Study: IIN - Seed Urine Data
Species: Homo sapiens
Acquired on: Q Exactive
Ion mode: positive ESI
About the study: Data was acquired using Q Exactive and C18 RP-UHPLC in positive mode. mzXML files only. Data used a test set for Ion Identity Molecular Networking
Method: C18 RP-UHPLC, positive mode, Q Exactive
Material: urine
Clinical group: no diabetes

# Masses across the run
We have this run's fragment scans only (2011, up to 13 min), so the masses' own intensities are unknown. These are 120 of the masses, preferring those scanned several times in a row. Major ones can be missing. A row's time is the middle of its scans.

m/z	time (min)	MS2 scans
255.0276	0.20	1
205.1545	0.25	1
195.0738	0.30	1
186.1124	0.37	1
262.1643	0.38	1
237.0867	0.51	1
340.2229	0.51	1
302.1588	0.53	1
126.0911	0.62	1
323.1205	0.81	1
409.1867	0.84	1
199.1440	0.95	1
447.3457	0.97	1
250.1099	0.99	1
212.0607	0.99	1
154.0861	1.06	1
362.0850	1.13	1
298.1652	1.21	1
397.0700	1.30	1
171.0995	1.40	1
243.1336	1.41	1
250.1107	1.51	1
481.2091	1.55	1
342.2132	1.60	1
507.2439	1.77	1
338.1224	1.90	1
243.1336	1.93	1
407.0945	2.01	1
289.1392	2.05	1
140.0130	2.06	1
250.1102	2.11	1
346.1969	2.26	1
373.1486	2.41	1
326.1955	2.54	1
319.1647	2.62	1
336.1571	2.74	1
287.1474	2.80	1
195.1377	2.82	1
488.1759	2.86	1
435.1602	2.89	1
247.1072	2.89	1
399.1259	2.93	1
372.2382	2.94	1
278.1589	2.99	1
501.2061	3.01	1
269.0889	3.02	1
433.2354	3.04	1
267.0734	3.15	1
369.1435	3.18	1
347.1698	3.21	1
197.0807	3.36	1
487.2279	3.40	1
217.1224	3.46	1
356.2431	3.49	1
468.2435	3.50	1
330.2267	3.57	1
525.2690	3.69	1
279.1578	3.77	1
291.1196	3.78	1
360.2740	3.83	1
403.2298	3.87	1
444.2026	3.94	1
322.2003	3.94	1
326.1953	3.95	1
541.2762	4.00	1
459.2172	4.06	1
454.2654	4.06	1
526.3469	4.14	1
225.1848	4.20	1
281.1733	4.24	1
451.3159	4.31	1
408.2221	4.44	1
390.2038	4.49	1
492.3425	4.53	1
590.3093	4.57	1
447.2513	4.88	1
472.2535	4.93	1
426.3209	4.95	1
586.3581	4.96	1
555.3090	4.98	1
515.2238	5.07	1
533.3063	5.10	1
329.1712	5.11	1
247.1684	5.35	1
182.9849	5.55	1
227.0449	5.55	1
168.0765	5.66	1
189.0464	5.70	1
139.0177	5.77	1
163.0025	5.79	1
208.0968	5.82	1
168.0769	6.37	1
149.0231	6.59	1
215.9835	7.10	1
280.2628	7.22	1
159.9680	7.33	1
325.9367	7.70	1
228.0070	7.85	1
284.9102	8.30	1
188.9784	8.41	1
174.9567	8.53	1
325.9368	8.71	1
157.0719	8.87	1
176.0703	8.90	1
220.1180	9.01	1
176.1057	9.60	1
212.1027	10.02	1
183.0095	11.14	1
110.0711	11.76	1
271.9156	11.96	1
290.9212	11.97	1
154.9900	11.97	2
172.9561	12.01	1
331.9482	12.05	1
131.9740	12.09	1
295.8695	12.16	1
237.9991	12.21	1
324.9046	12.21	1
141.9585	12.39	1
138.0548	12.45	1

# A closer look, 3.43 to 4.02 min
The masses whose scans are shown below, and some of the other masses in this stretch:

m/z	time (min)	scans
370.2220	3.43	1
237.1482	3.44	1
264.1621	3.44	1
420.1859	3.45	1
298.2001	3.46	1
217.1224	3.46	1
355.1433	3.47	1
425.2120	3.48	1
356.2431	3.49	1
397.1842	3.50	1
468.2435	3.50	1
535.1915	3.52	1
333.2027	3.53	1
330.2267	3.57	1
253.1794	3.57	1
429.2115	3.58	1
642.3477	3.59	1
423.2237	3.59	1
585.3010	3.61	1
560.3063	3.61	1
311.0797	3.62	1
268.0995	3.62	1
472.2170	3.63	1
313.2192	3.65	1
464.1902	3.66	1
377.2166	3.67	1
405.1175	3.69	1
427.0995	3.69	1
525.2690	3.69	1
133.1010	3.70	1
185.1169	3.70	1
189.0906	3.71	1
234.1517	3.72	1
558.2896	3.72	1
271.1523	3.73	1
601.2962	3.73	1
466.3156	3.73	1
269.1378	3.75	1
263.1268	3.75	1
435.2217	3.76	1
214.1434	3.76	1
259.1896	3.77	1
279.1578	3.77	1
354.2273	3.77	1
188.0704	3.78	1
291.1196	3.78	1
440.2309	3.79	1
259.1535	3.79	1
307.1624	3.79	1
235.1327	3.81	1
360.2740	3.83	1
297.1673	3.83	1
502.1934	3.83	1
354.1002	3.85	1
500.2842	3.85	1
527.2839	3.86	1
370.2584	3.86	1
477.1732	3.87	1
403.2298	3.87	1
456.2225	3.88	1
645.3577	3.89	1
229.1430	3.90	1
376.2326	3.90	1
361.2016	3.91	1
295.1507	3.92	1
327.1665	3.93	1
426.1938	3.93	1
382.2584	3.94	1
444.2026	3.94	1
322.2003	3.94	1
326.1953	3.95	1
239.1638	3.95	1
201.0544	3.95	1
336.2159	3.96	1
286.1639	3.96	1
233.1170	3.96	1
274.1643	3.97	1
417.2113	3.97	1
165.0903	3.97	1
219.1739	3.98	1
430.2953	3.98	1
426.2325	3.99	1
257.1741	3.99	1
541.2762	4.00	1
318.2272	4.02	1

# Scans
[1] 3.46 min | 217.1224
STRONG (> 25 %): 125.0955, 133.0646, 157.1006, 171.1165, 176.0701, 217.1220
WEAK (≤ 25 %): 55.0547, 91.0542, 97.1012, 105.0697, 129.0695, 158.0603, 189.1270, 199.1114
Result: The ion is C14H17O2+.
Peaks:
  55.0547 C4H7+
  91.0542 C7H7+
  97.1012 C7H13+
  105.0697 C8H9+
  125.0955 C8H13O+
  129.0695 C10H9+
  133.0646 C9H9O+
  157.1006 C12H13+
  171.1165 C13H15+
  189.1270 C13H17O+
  199.1114 C14H15O+
  217.1220 precursor

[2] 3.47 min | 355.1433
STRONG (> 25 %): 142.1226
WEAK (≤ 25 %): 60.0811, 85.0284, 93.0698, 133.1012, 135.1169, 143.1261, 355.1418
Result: [M+H]+ of C15H22N4O4S; a weak lead is CCCNC(=O)C(C)(C)COc1cccc2c1C(N)=NS(=O)(=O)N2 or something close to it.
Candidates for C15H22N4O4S [M+H]+, with the chance of each:
  CCCNC(=O)C(C)(C)COc1cccc2c1C(N)=NS(=O)(=O)N2, p=0.39
  not listed, p=0.61
Peaks:
  85.0284 C4H5O2+
  142.1226 C8H16NO+
  355.1418 precursor

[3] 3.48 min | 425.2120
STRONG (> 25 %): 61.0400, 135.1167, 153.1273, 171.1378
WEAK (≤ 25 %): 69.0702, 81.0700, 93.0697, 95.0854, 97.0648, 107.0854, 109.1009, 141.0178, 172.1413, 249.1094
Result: Low-mass fragments fit 171.1378 C10H19O2+, 153.1273 C10H17O+, 135.1167 C10H15+, 107.0854 C8H11+, 97.0648 C6H9O+, 95.0854 C7H11+, 81.0700 C6H9+, 69.0702 C5H9+.

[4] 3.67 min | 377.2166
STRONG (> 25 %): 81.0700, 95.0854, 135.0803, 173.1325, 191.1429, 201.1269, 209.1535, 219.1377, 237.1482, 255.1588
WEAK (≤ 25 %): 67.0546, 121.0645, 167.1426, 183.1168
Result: Ion C18H33O8+, likely [M+H]+ of C18H32O8; structure open.
Peaks:
  67.0546 C5H7+
  81.0700 C6H9+
  95.0854 C7H11+
  121.0645 C8H9O+
  135.0803 C9H11O+
  167.1426 C11H19O+
  173.1325 C13H17+
  183.1168 C14H15+
  191.1429 C13H19O+
  201.1269 C14H17O+
  209.1535 C13H21O2+
  255.1588 C14H23O4+

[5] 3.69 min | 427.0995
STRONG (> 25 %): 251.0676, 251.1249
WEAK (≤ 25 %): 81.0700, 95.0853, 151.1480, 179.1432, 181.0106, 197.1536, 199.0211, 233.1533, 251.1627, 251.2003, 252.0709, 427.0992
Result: Ion C20H20NaO9+, likely [M+Na]+ of C20H20O9; structure open.
Candidates for C20H20O9 [M+Na]+, with the chance of each:
  Resveratrol-3-O-glucuronide, O=C(O)C1OC(Oc2cc(O)cc(C=Cc3ccc(O)cc3)c2)C(O)C(O)C1O, p=0.24
  Resveratrol 4'-O-glucuronide, O=C(O)C1OC(Oc2ccc(C=Cc3cc(O)cc(O)c3)cc2)C(O)C(O)C1O, p=0.23
  O=C(c1ccccc1)C(O)c1ccccc1OC1OC(C(=O)O)C(O)C(O)C1O, p=0.03
  not listed, p=0.50
Peaks:
  81.0700 C6H9+
  95.0853 C7H11+
  181.0106 C6H6NaO5+
  199.0211 C6H8NaO6+
  251.0676 C14H12NaO3+
  427.0992 precursor

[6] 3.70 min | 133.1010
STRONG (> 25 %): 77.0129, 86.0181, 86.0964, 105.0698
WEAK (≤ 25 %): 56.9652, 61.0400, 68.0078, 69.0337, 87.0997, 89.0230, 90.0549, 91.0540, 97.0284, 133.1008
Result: Losses from the precursor: C2H4 to 105.0698, C3H6 to 91.0540. Low-mass fragments fit 105.0698 C8H9+, 91.0540 C7H7+.

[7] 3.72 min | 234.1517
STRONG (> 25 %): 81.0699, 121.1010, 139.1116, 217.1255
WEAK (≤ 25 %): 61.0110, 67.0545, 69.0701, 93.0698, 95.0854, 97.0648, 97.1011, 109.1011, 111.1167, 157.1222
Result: Tentative composition C11H24NO2S+.
Peaks:
  61.0110 C2H5S+
  67.0545 C5H7+
  69.0701 C5H9+
  81.0699 C6H9+
  93.0698 C7H9+
  95.0854 C7H11+
  97.0648 C6H9O+
  97.1011 C7H13+
  109.1011 C8H13+
  111.1167 C8H15+
  121.1010 C9H13+
  139.1116 C9H15O+
  157.1222 C9H17O2+
  217.1255 C11H21O2S+

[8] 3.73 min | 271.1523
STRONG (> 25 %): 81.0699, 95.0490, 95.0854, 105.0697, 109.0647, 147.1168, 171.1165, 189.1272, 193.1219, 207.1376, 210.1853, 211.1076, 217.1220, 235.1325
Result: The ion is C14H23O5+. This ion alone may not settle the call.
Peaks:
  81.0699 C6H9+
  95.0490 C6H7O+
  95.0854 C7H11+
  105.0697 C8H9+
  109.0647 C7H9O+
  147.1168 C11H15+
  171.1165 C13H15+
  189.1272 C13H17O+
  193.1219 C12H17O2+
  207.1376 C13H19O2+
  217.1220 C14H17O2+
  235.1325 C14H19O3+

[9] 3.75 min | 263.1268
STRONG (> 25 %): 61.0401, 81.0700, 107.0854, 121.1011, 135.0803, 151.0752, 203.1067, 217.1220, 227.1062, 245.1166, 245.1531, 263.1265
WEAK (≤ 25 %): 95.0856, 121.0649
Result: The ion is C15H19O4+.
Peaks:
  81.0700 C6H9+
  95.0856 C7H11+
  107.0854 C8H11+
  121.0649 C8H9O+
  121.1011 C9H13+
  135.0803 C9H11O+
  151.0752 C9H11O2+
  203.1067 C13H15O2+
  217.1220 C14H17O2+
  227.1062 C15H15O2+
  245.1166 C15H17O3+
  263.1265 precursor

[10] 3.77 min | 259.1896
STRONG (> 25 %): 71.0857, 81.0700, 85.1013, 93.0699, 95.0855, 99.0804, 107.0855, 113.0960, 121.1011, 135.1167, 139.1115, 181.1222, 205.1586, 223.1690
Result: Tentative composition C14H27O4+.
Peaks:
  71.0857 C5H11+
  81.0700 C6H9+
  85.1013 C6H13+
  93.0699 C7H9+
  95.0855 C7H11+
  99.0804 C6H11O+
  107.0855 C8H11+
  113.0960 C7H13O+
  121.1011 C9H13+
  135.1167 C10H15+
  139.1115 C9H15O+
  181.1222 C11H17O2+
  205.1586 C14H21O+
  223.1690 C14H23O2+

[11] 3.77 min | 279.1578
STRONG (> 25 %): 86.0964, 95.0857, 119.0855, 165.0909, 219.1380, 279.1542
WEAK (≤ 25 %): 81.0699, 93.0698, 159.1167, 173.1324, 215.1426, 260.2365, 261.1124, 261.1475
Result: Losses from the precursor: H2O to 261.1475, C2H4O2 to 219.1380, CH2O2 + H2O to 215.1426. Low-mass fragments fit 173.1324 C13H17+, 159.1167 C12H15+, 119.0855 C9H11+, 95.0857 C7H11+, 93.0698 C7H9+, 86.0964 C5H12N+, 81.0699 C6H9+. Commonly read as 86.0964 (leucine or isoleucine immonium), though other structures fit.

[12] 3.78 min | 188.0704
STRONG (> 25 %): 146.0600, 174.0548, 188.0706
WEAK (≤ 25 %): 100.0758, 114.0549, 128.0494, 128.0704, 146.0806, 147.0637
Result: The ion is C11H10NO2+.
Peaks:
  146.0600 C9H8NO+
  174.0548 C10H8NO2+
  188.0706 precursor

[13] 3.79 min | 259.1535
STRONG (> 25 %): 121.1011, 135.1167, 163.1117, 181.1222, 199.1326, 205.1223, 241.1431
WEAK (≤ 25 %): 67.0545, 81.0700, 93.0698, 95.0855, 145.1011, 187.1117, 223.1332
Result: Ion C13H23O5+, likely [M+H]+ of C13H22O5; structure open.
Candidates for C13H22O5 [M+H]+, with the chance of each:
  7-[(2R,5R)-5-(carboxymethyl)oxolan-2-yl]heptanoic acid, O=C(O)CCCCCCC1CCC(CC(=O)O)O1, p=0.38
  not listed, p=0.62
Peaks:
  67.0545 C5H7+
  81.0700 C6H9+
  93.0698 C7H9+
  95.0855 C7H11+
  121.1011 C9H13+
  135.1167 C10H15+
  145.1011 C11H13+
  163.1117 C11H15O+
  181.1222 C11H17O2+
  187.1117 C13H15O+
  199.1326 C11H19O3+
  205.1223 C13H17O2+
  223.1332 C13H19O3+
  241.1431 C13H21O4+

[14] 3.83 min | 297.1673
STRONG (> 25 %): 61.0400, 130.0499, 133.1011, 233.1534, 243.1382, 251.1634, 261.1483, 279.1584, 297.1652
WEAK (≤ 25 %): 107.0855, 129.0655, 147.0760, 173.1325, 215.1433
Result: The ion is C16H25O5+.
Peaks:
  107.0855 C8H11+
  133.1011 C10H13+
  173.1325 C13H17+
  215.1433 C15H19O+
  233.1534 C15H21O2+
  243.1382 C16H19O2+
  251.1634 C15H23O3+
  261.1483 C16H21O3+
  279.1584 C16H23O4+

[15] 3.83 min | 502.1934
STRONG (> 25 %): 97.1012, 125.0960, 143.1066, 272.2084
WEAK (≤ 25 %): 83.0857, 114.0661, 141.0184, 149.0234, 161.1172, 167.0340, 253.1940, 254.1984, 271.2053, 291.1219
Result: Ion C22H32NO12+, likely [M+NH4]+ of C22H28O12; structure open. Class: Organooxygen compounds.
Peaks:
  83.0857 C6H11+
  97.1012 C7H13+
  125.0960 C8H13O+
  141.0184 C6H5O4+
  143.1066 C8H15O2+
  149.0234 C8H5O3+
  161.1172 C8H17O3+
  167.0340 C8H7O4+
  253.1940 C19H25+
  271.2053 C19H27O+
  291.1219 C16H19O5+

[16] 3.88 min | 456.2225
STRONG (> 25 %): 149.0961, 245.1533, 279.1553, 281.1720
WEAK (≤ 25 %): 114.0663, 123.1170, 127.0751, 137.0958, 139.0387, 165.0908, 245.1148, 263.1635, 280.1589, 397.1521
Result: Ion C22H34NO9+, likely [M+NH4]+ of C22H30O9; structure open. Class: Organooxygen compounds.
Peaks:
  123.1170 C9H15+
  127.0751 C7H11O2+
  137.0958 C9H13O+
  139.0387 C7H7O3+
  149.0961 C10H13O+
  165.0908 C10H13O2+
  245.1533 C16H21O2+
  263.1635 C16H23O3+

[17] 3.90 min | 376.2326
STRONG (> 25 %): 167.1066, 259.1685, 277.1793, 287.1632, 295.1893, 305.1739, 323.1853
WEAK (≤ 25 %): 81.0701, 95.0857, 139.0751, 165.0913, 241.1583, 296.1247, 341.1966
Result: Ion C18H34NO7+, likely [M+NH4]+ of C18H30O7; structure open.
Peaks:
  81.0701 C6H9+
  95.0857 C7H11+
  139.0751 C8H11O2+
  165.0913 C10H13O2+
  167.1066 C10H15O2+
  241.1583 C17H21O+
  259.1685 C17H23O2+
  277.1793 C17H25O3+
  287.1632 C18H23O3+
  295.1893 C17H27O4+
  305.1739 C18H25O4+
  323.1853 C18H27O5+
  341.1966 C18H29O6+

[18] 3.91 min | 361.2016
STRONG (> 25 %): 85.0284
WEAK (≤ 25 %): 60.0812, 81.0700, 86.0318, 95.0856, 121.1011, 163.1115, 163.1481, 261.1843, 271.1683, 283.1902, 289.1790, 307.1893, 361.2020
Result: Ion C21H29O5+, likely [M+H]+ of C21H28O5; structure open. A better scan would help confirm this.
Candidates for C21H28O5 [M+H]+, with the chance of each:
  Cortisone, CC12CCC(=O)C=C1CCC1C2C(=O)CC2(C)C1CCC2(O)C(=O)CO, p=0.27
  CC12CCC(=O)C=C1CCC1C2C(=O)CC2(C)C(C(=O)CO)CCC12O, p=0.04
  CC(=O)C1CCC2C3CCC4=CC(=O)C(O)(O)CC4(C)C3C(=O)CC12C, p=0.04
  not listed, p=0.65
Peaks:
  81.0700 C6H9+
  85.0284 C4H5O2+
  95.0856 C7H11+
  121.1011 C9H13+
  163.1115 C11H15O+
  163.1481 C12H19+
  261.1843 C17H25O2+
  271.1683 C18H23O2+
  289.1790 C18H25O3+
  307.1893 C18H27O4+
  361.2020 precursor

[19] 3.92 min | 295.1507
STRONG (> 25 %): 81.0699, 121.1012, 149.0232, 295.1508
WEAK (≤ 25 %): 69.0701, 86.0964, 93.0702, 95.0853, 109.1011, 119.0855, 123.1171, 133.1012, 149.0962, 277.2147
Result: Low-mass fragments fit 133.1012 C10H13+, 123.1171 C9H15+, 121.1012 C9H13+, 119.0855 C9H11+, 109.1011 C8H13+, 95.0853 C7H11+, 93.0702 C7H9+, 86.0964 C5H12N+, 81.0699 C6H9+, 69.0701 C5H9+. Commonly read as 86.0964 (leucine or isoleucine immonium), though other structures fit.

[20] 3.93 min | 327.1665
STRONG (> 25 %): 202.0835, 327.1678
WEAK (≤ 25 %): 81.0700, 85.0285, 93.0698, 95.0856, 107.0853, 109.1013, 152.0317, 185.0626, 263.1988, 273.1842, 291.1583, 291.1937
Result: Low-mass fragments fit 109.1013 C8H13+, 107.0853 C8H11+, 95.0856 C7H11+, 93.0698 C7H9+, 85.0285 C4H5O2+, 81.0700 C6H9+.

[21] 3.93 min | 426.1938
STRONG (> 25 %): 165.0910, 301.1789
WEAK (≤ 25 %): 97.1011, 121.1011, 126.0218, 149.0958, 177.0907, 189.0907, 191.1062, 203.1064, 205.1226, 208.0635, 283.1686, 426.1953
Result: Ion C21H32NO6S+, likely [M+H]+ of C21H31NO6S; structure open.
Peaks:
  97.1011 C7H13+
  121.1011 C9H13+
  126.0218 C2H8NO3S+
  149.0958 C10H13O+
  165.0910 C10H13O2+
  177.0907 C11H13O2+
  189.0907 C12H13O2+
  191.1062 C12H15O2+
  203.1064 C13H15O2+
  205.1226 C13H17O2+
  208.0635 C7H14NO4S+
  283.1686 C19H23O2+
  301.1789 C19H25O3+
  426.1953 precursor

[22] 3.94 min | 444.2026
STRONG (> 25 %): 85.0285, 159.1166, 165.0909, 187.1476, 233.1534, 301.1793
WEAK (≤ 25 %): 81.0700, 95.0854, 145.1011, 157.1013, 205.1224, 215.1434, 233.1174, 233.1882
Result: Formula candidates: C24H30NO7+ 0.60. Under C24H30NO7+: fragments: 301.1793 C19H25O3+, 233.1534 C15H21O2+, 233.1174 C14H17O3+, 215.1434 C15H19O+, 205.1224 C13H17O2+, 187.1476 C14H19+, 165.0909 C10H13O2+, 159.1166 C12H15+, 157.1013 C12H13+, 145.1011 C11H13+, 95.0854 C7H11+, 85.0285 C4H5O2+, 81.0700 C6H9+.

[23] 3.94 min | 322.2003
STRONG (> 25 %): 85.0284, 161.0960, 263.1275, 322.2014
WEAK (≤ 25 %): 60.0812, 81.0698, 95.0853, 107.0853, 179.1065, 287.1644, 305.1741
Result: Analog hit: Benzoyl-carnitine | C[N+](C)(C)CC(CC(=O)O)OC(=O)c1ccccc1 | [M]+ | delta +56.0626 | +C4H8. (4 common, 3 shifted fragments) Ion formula C18H28NO4+. The formula is firmer than the structure.
Peaks:
  60.0812 C3H10N+
  85.0284 C4H5O2+
  161.0960 C11H13O+
  179.1065 C11H15O2+
  263.1275 C15H19O4+
  322.2014 precursor

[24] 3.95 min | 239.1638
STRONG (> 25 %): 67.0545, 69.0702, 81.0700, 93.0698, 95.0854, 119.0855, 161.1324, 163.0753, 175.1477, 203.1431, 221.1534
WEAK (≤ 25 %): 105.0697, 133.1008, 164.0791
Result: Losses from the precursor: H2O to 221.1534, 2 H2O to 203.1431, CH2O2 + H2O to 175.1477. Low-mass fragments fit 161.1324 C12H17+, 133.1008 C10H13+, 119.0855 C9H11+, 105.0697 C8H9+, 95.0854 C7H11+, 93.0698 C7H9+, 81.0700 C6H9+, 69.0702 C5H9+, 67.0545 C5H7+.

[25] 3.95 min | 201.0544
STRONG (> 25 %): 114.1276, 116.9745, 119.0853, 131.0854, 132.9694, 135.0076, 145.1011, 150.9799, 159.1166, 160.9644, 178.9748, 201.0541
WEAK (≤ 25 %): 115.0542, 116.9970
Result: Tentative composition C12H9O3+. Some main peaks are unassigned, so the spectrum may be mixed.

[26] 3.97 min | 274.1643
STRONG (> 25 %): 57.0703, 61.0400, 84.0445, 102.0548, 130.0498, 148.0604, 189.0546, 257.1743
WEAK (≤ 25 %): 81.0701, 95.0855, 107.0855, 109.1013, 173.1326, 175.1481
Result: Likely Glu-C8:0, CCCCCCCC(=O)NC(CCC(=O)O)C(=O)O (C13H23NO5, [M+H]+). Class: Carboxylic acids and derivatives.
Candidates for C13H23NO5 [M+H]+, with the chance of each:
  Glu-C8:0, CCCCCCCC(=O)NC(CCC(=O)O)C(=O)O, p=0.77
  not listed, p=0.23
Peaks:
  57.0703 C4H9+
  81.0701 C6H9+
  84.0445 C4H6NO+
  95.0855 C7H11+
  102.0548 C4H8NO2+
  107.0855 C8H11+
  109.1013 C8H13+
  130.0498 C5H8NO3+
  148.0604 C5H10NO4+

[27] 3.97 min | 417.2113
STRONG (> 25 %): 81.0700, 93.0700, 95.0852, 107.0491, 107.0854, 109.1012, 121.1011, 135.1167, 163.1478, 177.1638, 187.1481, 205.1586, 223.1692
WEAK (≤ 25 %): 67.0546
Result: Tentative composition C20H33O9+.
Peaks:
  67.0546 C5H7+
  81.0700 C6H9+
  93.0700 C7H9+
  95.0852 C7H11+
  107.0491 C7H7O+
  107.0854 C8H11+
  109.1012 C8H13+
  121.1011 C9H13+
  135.1167 C10H15+
  163.1478 C12H19+
  177.1638 C13H21+
  187.1481 C14H19+
  205.1586 C14H21O+
  223.1692 C14H23O2+

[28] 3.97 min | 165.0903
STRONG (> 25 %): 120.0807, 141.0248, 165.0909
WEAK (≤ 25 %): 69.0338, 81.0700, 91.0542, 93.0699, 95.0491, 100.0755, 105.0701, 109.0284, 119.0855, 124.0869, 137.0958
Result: Losses from the precursor: CH2O2 to 119.0855. Low-mass fragments fit 137.0958 C9H13O+, 124.0869 C6H10N3+, 120.0807 C8H10N+, 119.0855 C9H11+, 109.0284 C6H5O2+, 105.0701 C8H9+, 95.0491 C6H7O+, 93.0699 C7H9+, 91.0542 C7H7+, 81.0700 C6H9+, 69.0338 C4H5O+. Commonly read as 120.0807 (phenylalanine immonium), though other structures fit.

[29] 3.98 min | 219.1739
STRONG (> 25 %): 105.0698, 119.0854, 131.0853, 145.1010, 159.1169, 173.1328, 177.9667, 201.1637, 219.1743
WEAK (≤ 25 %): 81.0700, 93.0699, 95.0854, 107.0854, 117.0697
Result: The ion is C15H23O+.
Peaks:
  81.0700 C6H9+
  93.0699 C7H9+
  95.0854 C7H11+
  105.0698 C8H9+
  107.0854 C8H11+
  117.0697 C9H9+
  119.0854 C9H11+
  131.0853 C10H11+
  145.1010 C11H13+
  159.1169 C12H15+
  173.1328 C13H17+
  201.1637 C15H21+
  219.1743 precursor

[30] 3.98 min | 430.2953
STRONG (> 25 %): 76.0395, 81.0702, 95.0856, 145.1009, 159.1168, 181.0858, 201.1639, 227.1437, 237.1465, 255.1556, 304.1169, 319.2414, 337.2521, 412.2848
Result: Likely glycohyocholic acid, CC(CCC(=O)NCC(=O)O)C1CCC2C3C(O)C(O)C4CC(O)CCC4(C)C3CCC12C (C26H43NO6, [M+H-2H2O]+). Class: Steroids and steroid derivatives. A better scan would help confirm this.
Candidates for C26H43NO6 [M+H-2H2O]+, with the chance of each:
  glycohyocholic acid, CC(CCC(=O)NCC(=O)O)C1CCC2C3C(O)C(O)C4CC(O)CCC4(C)C3CCC12C, p=0.79
  not listed, p=0.21
Peaks:
  76.0395 C2H6NO2+
  81.0702 C6H9+
  95.0856 C7H11+
  145.1009 C11H13+
  159.1168 C12H15+
  181.0858 C10H13O3+
  201.1639 C15H21+
  227.1437 C16H19O+
  319.2414 C24H31+
  337.2521 C24H33O+
  412.2848 C26H38NO3+

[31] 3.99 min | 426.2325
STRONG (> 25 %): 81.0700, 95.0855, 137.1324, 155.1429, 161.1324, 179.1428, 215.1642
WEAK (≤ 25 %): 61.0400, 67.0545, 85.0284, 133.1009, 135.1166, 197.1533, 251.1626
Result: Ion C18H36NO10+, likely [M+NH4]+ of C18H32O10; structure open.
Peaks:
  67.0545 C5H7+
  81.0700 C6H9+
  85.0284 C4H5O2+
  95.0855 C7H11+
  133.1009 C10H13+
  135.1166 C10H15+
  137.1324 C10H17+
  155.1429 C10H19O+
  161.1324 C12H17+
  179.1428 C12H19O+
  197.1533 C12H21O2+
  215.1642 C12H23O3+

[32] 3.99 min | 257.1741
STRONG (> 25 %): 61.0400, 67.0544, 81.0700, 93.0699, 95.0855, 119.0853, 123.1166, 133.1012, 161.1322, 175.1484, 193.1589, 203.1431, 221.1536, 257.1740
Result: The ion is C14H25O4+. Class: Fatty Acyls.
Peaks:
  67.0544 C5H7+
  81.0700 C6H9+
  93.0699 C7H9+
  95.0855 C7H11+
  119.0853 C9H11+
  123.1166 C9H15+
  133.1012 C10H13+
  161.1322 C12H17+
  175.1484 C13H19+
  193.1589 C13H21O+
  203.1431 C14H19O+
  221.1536 C14H21O2+
  257.1740 precursor

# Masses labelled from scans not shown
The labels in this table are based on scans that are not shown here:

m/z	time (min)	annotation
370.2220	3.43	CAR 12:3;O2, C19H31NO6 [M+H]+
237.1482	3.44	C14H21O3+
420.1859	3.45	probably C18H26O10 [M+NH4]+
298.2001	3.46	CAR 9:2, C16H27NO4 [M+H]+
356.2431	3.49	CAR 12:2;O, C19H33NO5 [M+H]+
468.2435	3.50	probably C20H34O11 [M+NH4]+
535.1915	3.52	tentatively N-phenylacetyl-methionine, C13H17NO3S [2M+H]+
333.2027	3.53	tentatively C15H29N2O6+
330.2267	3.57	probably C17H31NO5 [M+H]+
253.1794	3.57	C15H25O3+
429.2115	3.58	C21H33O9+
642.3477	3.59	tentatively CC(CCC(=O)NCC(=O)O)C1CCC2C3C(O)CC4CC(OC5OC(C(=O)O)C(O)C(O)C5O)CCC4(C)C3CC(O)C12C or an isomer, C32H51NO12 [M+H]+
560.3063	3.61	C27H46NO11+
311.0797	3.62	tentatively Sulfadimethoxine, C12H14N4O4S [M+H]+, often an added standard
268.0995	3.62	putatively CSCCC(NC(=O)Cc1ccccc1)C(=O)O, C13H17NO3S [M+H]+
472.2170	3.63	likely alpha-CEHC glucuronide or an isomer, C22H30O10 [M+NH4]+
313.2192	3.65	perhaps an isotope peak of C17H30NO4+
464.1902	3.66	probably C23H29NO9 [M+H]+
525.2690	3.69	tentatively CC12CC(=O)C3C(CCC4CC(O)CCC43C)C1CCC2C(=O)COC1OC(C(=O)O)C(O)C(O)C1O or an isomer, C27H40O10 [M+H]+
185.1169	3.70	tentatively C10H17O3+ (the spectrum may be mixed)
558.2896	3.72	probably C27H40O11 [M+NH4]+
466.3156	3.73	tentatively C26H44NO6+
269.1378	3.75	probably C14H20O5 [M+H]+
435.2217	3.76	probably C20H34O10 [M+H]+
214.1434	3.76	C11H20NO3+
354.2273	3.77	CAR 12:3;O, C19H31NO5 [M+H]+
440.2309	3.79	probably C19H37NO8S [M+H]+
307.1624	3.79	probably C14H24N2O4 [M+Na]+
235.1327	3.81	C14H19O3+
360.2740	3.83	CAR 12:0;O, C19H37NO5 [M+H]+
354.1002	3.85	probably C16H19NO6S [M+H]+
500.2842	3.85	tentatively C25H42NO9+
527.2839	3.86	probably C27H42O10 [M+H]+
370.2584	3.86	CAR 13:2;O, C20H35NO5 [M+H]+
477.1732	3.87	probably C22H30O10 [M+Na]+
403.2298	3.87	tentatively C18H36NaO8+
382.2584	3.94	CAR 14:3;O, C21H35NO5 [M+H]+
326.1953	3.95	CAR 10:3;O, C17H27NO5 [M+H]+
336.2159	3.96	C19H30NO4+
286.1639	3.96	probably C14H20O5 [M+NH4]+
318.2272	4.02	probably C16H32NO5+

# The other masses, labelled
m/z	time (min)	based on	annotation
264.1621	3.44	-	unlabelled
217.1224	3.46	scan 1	C14H17O2+
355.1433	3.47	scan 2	tentatively CCCNC(=O)C(C)(C)COc1cccc2c1C(N)=NS(=O)(=O)N2 or an isomer, C15H22N4O4S [M+H]+
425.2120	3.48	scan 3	unlabelled
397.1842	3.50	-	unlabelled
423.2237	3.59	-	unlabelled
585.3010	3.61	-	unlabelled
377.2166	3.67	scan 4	probably C18H32O8 [M+H]+
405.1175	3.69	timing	probably [M+H]+ of the molecule that gives 427.0995 (C20H20O9)
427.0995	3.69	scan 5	probably C20H20O9 [M+Na]+
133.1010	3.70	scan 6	unlabelled
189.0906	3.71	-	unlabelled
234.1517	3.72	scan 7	tentatively C11H24NO2S+
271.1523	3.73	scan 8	probably C14H23O5+
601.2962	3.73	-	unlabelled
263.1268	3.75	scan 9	C15H19O4+
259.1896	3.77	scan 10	tentatively C14H27O4+
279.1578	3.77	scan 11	unlabelled
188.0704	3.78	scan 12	C11H10NO2+
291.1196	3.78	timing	probably [M+Na]+ of the molecule that gives 269.1378 (C14H20O5)
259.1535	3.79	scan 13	probably C13H22O5 [M+H]+
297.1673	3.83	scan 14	C16H25O5+
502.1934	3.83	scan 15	probably C22H28O12 [M+NH4]+
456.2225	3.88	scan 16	probably C22H30O9 [M+NH4]+
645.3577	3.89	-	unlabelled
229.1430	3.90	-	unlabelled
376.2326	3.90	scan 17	probably C18H30O7 [M+NH4]+
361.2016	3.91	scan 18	probably C21H28O5 [M+H]+
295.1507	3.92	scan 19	unlabelled
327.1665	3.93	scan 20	unlabelled
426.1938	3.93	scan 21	probably C21H31NO6S [M+H]+
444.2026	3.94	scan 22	unlabelled
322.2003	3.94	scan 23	C18H28NO4+
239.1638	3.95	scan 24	unlabelled
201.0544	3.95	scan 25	tentatively C12H9O3+ (the spectrum may be mixed)
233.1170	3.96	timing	probably [M+H-2H2O]+ of the molecule that gives 286.1639 (C14H20O5)
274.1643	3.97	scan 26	likely Glu-C8:0, C13H23NO5 [M+H]+
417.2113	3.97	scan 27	tentatively C20H33O9+
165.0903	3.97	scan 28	unlabelled
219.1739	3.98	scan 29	C15H23O+
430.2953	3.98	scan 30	likely glycohyocholic acid, C26H43NO6 [M+H-2H2O]+
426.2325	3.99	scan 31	probably C18H32O10 [M+NH4]+
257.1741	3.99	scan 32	C14H25O4+
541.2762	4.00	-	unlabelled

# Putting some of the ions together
- At 3.69 min, 2 masses probably come from one molecule, C20H20O9: 427.0995 [M+Na]+ and 405.1175 [M+H]+.
- At 3.75 min, 2 masses probably come from one molecule, C14H20O5: 269.1378 [M+H]+ and 291.1196 [M+Na]+.
- At 3.96 min, 2 masses probably come from one molecule, C14H20O5: 286.1639 [M+NH4]+ and 233.1170 [M+H-2H2O]+.